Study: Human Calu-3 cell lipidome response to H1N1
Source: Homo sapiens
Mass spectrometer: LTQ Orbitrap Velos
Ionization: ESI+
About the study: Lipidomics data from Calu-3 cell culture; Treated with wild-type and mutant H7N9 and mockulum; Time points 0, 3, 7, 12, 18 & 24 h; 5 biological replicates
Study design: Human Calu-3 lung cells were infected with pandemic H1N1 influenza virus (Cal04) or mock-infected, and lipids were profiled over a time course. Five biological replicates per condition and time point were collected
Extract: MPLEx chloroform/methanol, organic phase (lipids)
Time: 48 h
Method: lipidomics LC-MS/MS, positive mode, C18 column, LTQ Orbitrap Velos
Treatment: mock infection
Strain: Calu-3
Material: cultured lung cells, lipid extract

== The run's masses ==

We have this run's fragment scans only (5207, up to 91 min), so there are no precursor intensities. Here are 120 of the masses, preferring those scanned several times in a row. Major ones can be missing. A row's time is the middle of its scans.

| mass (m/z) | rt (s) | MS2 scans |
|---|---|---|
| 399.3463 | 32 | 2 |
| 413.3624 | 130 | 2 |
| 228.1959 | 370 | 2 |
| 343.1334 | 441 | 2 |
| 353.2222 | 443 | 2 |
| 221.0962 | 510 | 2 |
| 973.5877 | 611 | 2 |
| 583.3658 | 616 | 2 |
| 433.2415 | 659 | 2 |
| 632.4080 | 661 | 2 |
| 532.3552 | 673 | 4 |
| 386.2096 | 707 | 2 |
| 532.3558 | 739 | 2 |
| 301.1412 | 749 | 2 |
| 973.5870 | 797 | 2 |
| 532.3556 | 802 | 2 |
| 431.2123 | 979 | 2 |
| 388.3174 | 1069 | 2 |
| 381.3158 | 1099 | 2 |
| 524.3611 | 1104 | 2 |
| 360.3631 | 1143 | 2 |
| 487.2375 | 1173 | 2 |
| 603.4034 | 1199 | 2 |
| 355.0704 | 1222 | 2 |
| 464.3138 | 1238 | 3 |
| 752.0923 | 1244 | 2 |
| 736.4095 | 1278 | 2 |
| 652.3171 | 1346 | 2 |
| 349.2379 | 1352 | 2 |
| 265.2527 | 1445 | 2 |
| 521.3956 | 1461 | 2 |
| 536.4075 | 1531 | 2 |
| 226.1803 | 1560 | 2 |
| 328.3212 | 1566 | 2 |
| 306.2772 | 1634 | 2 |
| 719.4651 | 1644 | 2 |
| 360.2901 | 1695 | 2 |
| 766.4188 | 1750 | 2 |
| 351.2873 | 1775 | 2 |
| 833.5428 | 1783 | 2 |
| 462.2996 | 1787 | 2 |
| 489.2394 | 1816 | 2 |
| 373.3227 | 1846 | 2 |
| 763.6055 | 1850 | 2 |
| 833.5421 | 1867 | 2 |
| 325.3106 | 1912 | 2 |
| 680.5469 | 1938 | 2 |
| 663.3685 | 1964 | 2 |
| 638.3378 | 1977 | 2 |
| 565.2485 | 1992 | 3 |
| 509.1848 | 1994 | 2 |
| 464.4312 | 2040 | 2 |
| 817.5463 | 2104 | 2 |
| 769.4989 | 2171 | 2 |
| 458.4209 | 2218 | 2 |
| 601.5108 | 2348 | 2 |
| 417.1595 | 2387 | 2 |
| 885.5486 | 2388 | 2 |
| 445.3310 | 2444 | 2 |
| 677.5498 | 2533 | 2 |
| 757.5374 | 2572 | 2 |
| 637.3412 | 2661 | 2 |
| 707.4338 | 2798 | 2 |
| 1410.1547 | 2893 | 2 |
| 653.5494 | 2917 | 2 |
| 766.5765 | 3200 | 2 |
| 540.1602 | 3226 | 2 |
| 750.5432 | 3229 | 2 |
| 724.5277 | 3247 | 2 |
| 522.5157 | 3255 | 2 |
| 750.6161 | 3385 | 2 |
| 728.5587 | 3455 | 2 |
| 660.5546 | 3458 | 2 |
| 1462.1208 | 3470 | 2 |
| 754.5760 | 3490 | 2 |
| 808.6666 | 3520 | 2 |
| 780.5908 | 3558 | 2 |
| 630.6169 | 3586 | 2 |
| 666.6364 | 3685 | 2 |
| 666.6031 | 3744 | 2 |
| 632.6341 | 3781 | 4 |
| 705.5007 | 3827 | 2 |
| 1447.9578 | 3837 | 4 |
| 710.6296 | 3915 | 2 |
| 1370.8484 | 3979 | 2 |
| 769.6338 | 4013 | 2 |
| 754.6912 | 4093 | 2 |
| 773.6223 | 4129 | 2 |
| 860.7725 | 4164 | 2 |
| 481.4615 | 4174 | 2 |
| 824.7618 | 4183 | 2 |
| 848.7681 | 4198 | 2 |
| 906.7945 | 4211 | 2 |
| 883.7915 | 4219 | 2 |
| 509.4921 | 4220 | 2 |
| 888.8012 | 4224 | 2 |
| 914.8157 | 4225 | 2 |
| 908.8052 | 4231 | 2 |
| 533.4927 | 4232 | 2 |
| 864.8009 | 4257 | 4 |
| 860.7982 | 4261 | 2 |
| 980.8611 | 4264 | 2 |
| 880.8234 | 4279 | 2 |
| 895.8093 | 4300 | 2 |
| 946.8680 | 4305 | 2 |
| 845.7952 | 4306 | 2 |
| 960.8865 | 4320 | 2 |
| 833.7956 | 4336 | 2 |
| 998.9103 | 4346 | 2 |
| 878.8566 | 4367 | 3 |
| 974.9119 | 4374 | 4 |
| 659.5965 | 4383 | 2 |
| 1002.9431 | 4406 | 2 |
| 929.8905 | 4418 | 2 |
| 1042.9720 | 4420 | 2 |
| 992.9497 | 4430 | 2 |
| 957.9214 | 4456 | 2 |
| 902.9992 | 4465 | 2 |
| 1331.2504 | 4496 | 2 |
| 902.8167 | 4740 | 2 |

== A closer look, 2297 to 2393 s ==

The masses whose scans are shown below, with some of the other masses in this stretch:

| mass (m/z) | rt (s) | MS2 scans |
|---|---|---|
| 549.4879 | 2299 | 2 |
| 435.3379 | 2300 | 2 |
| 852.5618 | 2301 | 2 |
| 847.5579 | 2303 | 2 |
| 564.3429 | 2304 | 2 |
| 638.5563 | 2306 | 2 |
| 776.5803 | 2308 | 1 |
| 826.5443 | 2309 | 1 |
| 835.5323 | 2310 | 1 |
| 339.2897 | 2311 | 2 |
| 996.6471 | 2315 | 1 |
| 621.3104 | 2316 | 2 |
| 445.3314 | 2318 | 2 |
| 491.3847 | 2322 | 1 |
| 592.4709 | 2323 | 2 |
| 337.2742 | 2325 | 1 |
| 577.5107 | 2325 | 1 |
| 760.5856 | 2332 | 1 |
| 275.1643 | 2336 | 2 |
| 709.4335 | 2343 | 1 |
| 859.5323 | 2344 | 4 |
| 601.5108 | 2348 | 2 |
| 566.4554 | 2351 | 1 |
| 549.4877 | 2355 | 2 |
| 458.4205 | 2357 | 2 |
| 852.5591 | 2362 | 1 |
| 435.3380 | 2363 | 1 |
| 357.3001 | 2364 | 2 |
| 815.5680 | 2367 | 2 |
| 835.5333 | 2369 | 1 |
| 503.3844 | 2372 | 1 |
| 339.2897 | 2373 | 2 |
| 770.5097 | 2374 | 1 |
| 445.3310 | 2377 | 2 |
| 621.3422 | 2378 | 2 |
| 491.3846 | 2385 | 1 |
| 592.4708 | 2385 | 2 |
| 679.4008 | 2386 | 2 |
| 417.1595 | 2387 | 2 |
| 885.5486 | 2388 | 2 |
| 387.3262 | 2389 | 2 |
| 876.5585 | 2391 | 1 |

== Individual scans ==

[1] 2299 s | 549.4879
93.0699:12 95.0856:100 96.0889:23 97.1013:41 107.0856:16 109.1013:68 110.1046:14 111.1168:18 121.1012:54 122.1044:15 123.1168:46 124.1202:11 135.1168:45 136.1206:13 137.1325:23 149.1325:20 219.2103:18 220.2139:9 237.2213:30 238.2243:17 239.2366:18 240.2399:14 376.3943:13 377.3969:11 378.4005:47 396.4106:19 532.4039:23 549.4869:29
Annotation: Ion C35H65O4+, likely [M+H-H2O]+ of C35H66O5; structure open.
Annotated peaks:
  m/z 93.0699 C7H9+
  m/z 95.0856 C7H11+
  m/z 97.1013 C7H13+
  m/z 107.0856 C8H11+
  m/z 109.1013 C8H13+
  m/z 111.1168 C8H15+
  m/z 121.1012 C9H13+
  m/z 123.1168 C9H15+
  m/z 135.1168 C10H15+
  m/z 137.1325 C10H17+
  m/z 149.1325 C11H17+
  m/z 219.2103 C16H27+
  m/z 237.2213 C16H29O+
  m/z 239.2366 C16H31O+
  m/z 549.4869 C35H65O4+ precursor

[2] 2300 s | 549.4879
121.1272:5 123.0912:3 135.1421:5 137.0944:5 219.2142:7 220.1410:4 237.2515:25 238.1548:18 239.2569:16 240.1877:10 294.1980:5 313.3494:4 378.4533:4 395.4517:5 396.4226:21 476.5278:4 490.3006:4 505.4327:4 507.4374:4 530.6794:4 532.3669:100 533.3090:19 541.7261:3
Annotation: Ion formula C35H65O4+; adduct and structure open. A better scan would help confirm this. Some main peaks are unassigned, so the spectrum may be mixed.

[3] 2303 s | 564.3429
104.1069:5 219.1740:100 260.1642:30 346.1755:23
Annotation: Small ions: 104.1069 C5H14NO+. Tentative formulas, best first: C33H46N3O5+ 0.45. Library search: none.

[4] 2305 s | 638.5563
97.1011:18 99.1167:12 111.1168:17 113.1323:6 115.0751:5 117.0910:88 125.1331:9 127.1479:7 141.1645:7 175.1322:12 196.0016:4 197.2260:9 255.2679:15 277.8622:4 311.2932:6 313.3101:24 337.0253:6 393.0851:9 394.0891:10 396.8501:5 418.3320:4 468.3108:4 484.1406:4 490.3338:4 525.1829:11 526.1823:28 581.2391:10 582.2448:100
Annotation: Small ions: 141.1645 C10H21+, 127.1479 C9H19+, 125.1331 C9H17+, 117.0910 C6H13O2+, 113.1323 C8H17+, 111.1168 C8H15+, 99.1167 C7H15+, 97.1011 C7H13+. No formula scored well. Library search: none.

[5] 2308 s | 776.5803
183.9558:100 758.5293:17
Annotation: Tentative composition C42H83NO9P+. A better scan would help confirm this.

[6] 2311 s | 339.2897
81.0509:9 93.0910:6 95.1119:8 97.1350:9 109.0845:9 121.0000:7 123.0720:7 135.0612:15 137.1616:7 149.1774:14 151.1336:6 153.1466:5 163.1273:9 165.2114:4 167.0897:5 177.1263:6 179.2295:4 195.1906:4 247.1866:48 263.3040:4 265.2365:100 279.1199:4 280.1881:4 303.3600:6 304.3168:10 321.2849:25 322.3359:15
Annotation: Ion formula C21H39O3+; adduct and structure open. A better scan would help confirm this. Some main peaks are unassigned, so the spectrum may be mixed.

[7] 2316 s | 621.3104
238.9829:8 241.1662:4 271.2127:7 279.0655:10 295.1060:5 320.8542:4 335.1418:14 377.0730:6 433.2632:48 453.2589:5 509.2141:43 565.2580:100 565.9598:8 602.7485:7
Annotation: Ion formula C33H51O7P2+; adduct and structure open. A better scan would help confirm this.

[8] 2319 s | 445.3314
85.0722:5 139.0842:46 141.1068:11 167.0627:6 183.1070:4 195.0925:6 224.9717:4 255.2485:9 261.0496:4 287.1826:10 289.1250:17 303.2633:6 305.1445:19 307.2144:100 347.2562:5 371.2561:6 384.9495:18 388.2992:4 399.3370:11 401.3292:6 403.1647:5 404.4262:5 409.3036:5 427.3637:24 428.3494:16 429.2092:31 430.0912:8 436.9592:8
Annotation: Tentative composition C28H45O4+. A better scan would help confirm this. Some main peaks are unassigned, so the spectrum may be mixed.

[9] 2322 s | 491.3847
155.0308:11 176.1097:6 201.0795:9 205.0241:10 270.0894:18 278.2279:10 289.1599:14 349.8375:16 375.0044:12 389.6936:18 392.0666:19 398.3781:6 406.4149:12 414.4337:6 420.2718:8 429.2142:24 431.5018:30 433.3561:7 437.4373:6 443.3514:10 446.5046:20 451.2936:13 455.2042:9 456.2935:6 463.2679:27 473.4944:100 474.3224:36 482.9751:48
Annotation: Tentative composition C29H51N2O4+. A better scan would help confirm this. Some main peaks are unassigned, so the spectrum may be mixed.

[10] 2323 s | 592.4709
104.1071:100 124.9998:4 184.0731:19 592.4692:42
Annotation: Ion C32H67NO6P+, likely [M+H]+ of C32H66NO6P; structure open. Class: Glycerophospholipids.
Annotated peaks:
  m/z 104.1071 C5H14NO+
  m/z 184.0731 C5H15NO4P+
  m/z 592.4692 C32H67NO6P+ precursor

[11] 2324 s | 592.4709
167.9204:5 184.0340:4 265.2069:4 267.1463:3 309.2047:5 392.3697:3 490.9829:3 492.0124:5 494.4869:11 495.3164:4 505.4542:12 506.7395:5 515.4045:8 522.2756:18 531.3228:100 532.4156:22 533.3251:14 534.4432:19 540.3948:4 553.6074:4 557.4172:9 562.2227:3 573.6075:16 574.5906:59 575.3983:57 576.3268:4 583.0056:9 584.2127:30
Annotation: Ion formula C32H67NO6P+; adduct and structure open. A better scan would help confirm this.

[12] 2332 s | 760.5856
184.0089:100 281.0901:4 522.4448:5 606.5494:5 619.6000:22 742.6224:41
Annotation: Tentative composition C42H83NO8P+.

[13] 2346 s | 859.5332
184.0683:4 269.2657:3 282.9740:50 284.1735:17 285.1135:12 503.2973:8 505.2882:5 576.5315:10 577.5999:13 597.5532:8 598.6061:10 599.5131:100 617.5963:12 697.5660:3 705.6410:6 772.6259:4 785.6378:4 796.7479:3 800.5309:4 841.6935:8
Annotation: Tentative composition C45H80O13P+.

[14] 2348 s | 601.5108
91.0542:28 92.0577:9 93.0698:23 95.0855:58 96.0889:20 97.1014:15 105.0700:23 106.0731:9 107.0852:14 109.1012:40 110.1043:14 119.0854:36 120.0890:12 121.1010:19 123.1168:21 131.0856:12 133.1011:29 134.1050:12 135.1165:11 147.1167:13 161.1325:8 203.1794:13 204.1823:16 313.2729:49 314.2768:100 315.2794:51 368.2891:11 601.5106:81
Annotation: Small ions: 161.1325 C12H17+, 147.1167 C11H15+, 135.1165 C10H15+, 133.1011 C10H13+, 131.0856 C10H11+, 123.1168 C9H15+, 121.1010 C9H13+, 119.0854 C9H11+, 109.1012 C8H13+, 107.0852 C8H11+, 105.0700 C8H9+, 97.1014 C7H13+, 95.0855 C7H11+, 93.0698 C7H9+, 91.0542 C7H7+. No formula scored well. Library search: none.

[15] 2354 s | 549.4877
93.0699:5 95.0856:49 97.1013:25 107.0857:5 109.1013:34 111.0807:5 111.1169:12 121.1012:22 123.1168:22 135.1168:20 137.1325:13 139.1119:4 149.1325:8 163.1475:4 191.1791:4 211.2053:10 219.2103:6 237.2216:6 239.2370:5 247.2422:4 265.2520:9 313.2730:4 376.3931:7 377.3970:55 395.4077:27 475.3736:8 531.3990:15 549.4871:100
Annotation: Ion formula C35H65O4+; adduct and structure open.
Annotated peaks:
  m/z 93.0699 C7H9+
  m/z 95.0856 C7H11+
  m/z 97.1013 C7H13+
  m/z 107.0857 C8H11+
  m/z 109.1013 C8H13+
  m/z 111.0807 C7H11O+
  m/z 111.1169 C8H15+
  m/z 121.1012 C9H13+
  m/z 123.1168 C9H15+
  m/z 135.1168 C10H15+
  m/z 137.1325 C10H17+
  m/z 139.1119 C9H15O+
  m/z 149.1325 C11H17+
  m/z 163.1475 C12H19+
  m/z 191.1791 C14H23+
  m/z 211.2053 C14H27O+
  m/z 219.2103 C16H27+
  m/z 237.2216 C16H29O+
  m/z 239.2370 C16H31O+
  m/z 247.2422 C18H31+
  m/z 265.2520 C18H33O+
  m/z 313.2730 C19H37O3+
  m/z 549.4871 C35H65O4+ precursor

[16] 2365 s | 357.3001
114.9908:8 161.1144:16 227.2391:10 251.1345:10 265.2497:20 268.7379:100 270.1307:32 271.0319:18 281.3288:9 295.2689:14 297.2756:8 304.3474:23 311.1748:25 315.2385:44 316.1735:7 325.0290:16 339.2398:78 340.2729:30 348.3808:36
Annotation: Tentative composition C21H41O4+. A better scan would help confirm this.

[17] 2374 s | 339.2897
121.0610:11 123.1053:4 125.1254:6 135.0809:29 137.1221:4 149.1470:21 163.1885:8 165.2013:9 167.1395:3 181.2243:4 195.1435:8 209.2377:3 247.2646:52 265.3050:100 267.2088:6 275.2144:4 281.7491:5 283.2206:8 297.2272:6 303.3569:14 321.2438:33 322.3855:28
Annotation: Ion formula C21H39O3+; adduct and structure open. A better scan would help confirm this.

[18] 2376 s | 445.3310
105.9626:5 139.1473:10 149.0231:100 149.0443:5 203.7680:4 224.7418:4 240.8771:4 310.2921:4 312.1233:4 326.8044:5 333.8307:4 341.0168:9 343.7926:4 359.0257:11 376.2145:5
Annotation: Tentative composition C28H45O4+. A better scan would help confirm this.
Possible structures for C28H44O4 [M+H]+ (probability):
  CCCCCCC=CCCOC(=O)c1ccccc1C(=O)OCCCCCCCCCC (in silico) (9%)
  CC1CCC(C(C)C)C(OC(=O)C2=CCC(C(=O)OC3CC(C)CCC3C(C)C)=CC2)C1 (3%)
  other (88%)
Annotated peaks:
  m/z 139.1473 C10H19+
  m/z 149.0231 C8H5O3+

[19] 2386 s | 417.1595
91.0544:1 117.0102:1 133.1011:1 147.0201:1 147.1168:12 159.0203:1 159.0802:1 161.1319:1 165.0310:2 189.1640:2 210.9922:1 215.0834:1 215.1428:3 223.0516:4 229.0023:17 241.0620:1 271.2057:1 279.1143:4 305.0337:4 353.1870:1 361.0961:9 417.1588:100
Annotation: [M+H]+ of C19H30O6P2; a weak lead is CC(C)(C)c1ccc(OP2OCC3(COP(O)OC3)CO2)c(C(C)(C)C)c1 or something close to it.
Possible structures for C19H30O6P2 [M+H]+ (probability):
  CC(C)(C)c1ccc(OP2OCC3(COP(O)OC3)CO2)c(C(C)(C)C)c1 (35%)
  other (65%)
Annotated peaks:
  m/z 91.0544 C7H7+
  m/z 133.1011 C10H13+
  m/z 147.0201 C5H8O3P+
  m/z 147.1168 C11H15+
  m/z 159.0802 C11H11O+
  m/z 161.1319 C12H17+
  m/z 189.1640 C14H21+
  m/z 210.9922 C5H9O5P2+
  m/z 215.0834 C10H16O3P+
  m/z 215.1428 C15H19O+
  m/z 223.0516 C11H12O3P+
  m/z 229.0023 C5H11O6P2+
  m/z 279.1143 C15H20O3P+
  m/z 305.0337 C11H15O6P2+
  m/z 361.0961 C15H23O6P2+ (loss of C4H8)
  m/z 417.1588 C19H31O6P2+ precursor

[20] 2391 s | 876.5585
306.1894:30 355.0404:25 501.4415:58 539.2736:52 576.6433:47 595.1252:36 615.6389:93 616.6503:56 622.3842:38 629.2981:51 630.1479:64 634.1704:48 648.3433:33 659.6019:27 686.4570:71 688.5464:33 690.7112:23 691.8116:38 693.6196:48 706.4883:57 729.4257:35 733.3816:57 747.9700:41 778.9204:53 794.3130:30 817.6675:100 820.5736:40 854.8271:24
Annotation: Tentative composition C50H79NNaO10+. This ion alone may not settle the call.

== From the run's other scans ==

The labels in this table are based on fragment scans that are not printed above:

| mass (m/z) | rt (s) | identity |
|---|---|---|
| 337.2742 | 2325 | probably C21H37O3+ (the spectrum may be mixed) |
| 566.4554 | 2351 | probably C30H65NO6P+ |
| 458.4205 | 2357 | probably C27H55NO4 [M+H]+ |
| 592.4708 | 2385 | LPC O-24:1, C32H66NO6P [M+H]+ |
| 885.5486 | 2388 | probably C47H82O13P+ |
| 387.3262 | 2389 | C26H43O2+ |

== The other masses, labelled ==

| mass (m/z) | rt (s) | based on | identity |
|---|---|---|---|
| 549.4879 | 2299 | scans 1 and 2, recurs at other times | probably C35H66O5 [M+H-H2O]+ (perhaps background, or a peak's tail) |
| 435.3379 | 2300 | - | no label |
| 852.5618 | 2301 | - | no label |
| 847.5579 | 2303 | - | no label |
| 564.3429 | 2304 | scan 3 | no label |
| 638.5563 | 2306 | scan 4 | no label |
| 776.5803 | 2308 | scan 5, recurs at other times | tentatively C42H83NO9P+ (perhaps background, or a peak's tail) |
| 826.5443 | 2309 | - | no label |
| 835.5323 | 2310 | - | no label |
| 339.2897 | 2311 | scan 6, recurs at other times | probably C21H39O3+ (the spectrum may be mixed) (perhaps background, or a peak's tail) |
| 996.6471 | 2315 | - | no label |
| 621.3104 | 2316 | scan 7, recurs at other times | probably C33H51O7P2+ (perhaps background, or a peak's tail) |
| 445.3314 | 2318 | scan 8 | tentatively C28H45O4+ (the spectrum may be mixed) |
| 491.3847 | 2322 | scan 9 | tentatively C29H51N2O4+ (the spectrum may be mixed) |
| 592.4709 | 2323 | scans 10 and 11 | probably C32H66NO6P [M+H]+ |
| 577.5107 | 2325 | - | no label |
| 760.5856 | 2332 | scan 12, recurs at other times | tentatively C42H83NO8P+ (perhaps background, or a peak's tail) |
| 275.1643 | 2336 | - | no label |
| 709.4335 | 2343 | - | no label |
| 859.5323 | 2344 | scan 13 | tentatively C45H80O13P+ |
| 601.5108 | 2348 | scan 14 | no label |
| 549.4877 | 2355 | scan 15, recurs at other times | C35H65O4+ (perhaps background, or a peak's tail) |
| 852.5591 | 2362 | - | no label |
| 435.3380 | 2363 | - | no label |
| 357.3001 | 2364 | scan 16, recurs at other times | tentatively C21H41O4+ (perhaps background, or a peak's tail) |
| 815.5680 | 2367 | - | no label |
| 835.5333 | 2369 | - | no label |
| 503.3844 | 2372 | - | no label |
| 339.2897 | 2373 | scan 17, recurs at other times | probably C21H39O3+ (perhaps background, or a peak's tail) |
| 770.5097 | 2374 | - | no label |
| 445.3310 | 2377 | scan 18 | tentatively C28H45O4+ |
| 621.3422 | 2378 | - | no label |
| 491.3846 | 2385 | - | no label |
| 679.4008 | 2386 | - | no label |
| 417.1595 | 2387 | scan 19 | tentatively CC(C)(C)c1ccc(OP2OCC3(COP(O)OC3)CO2)c(C(C)(C)C)c1 or an isomer, C19H30O6P2 [M+H]+, usually a lab contaminant |
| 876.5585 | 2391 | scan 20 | tentatively C50H79NNaO10+ |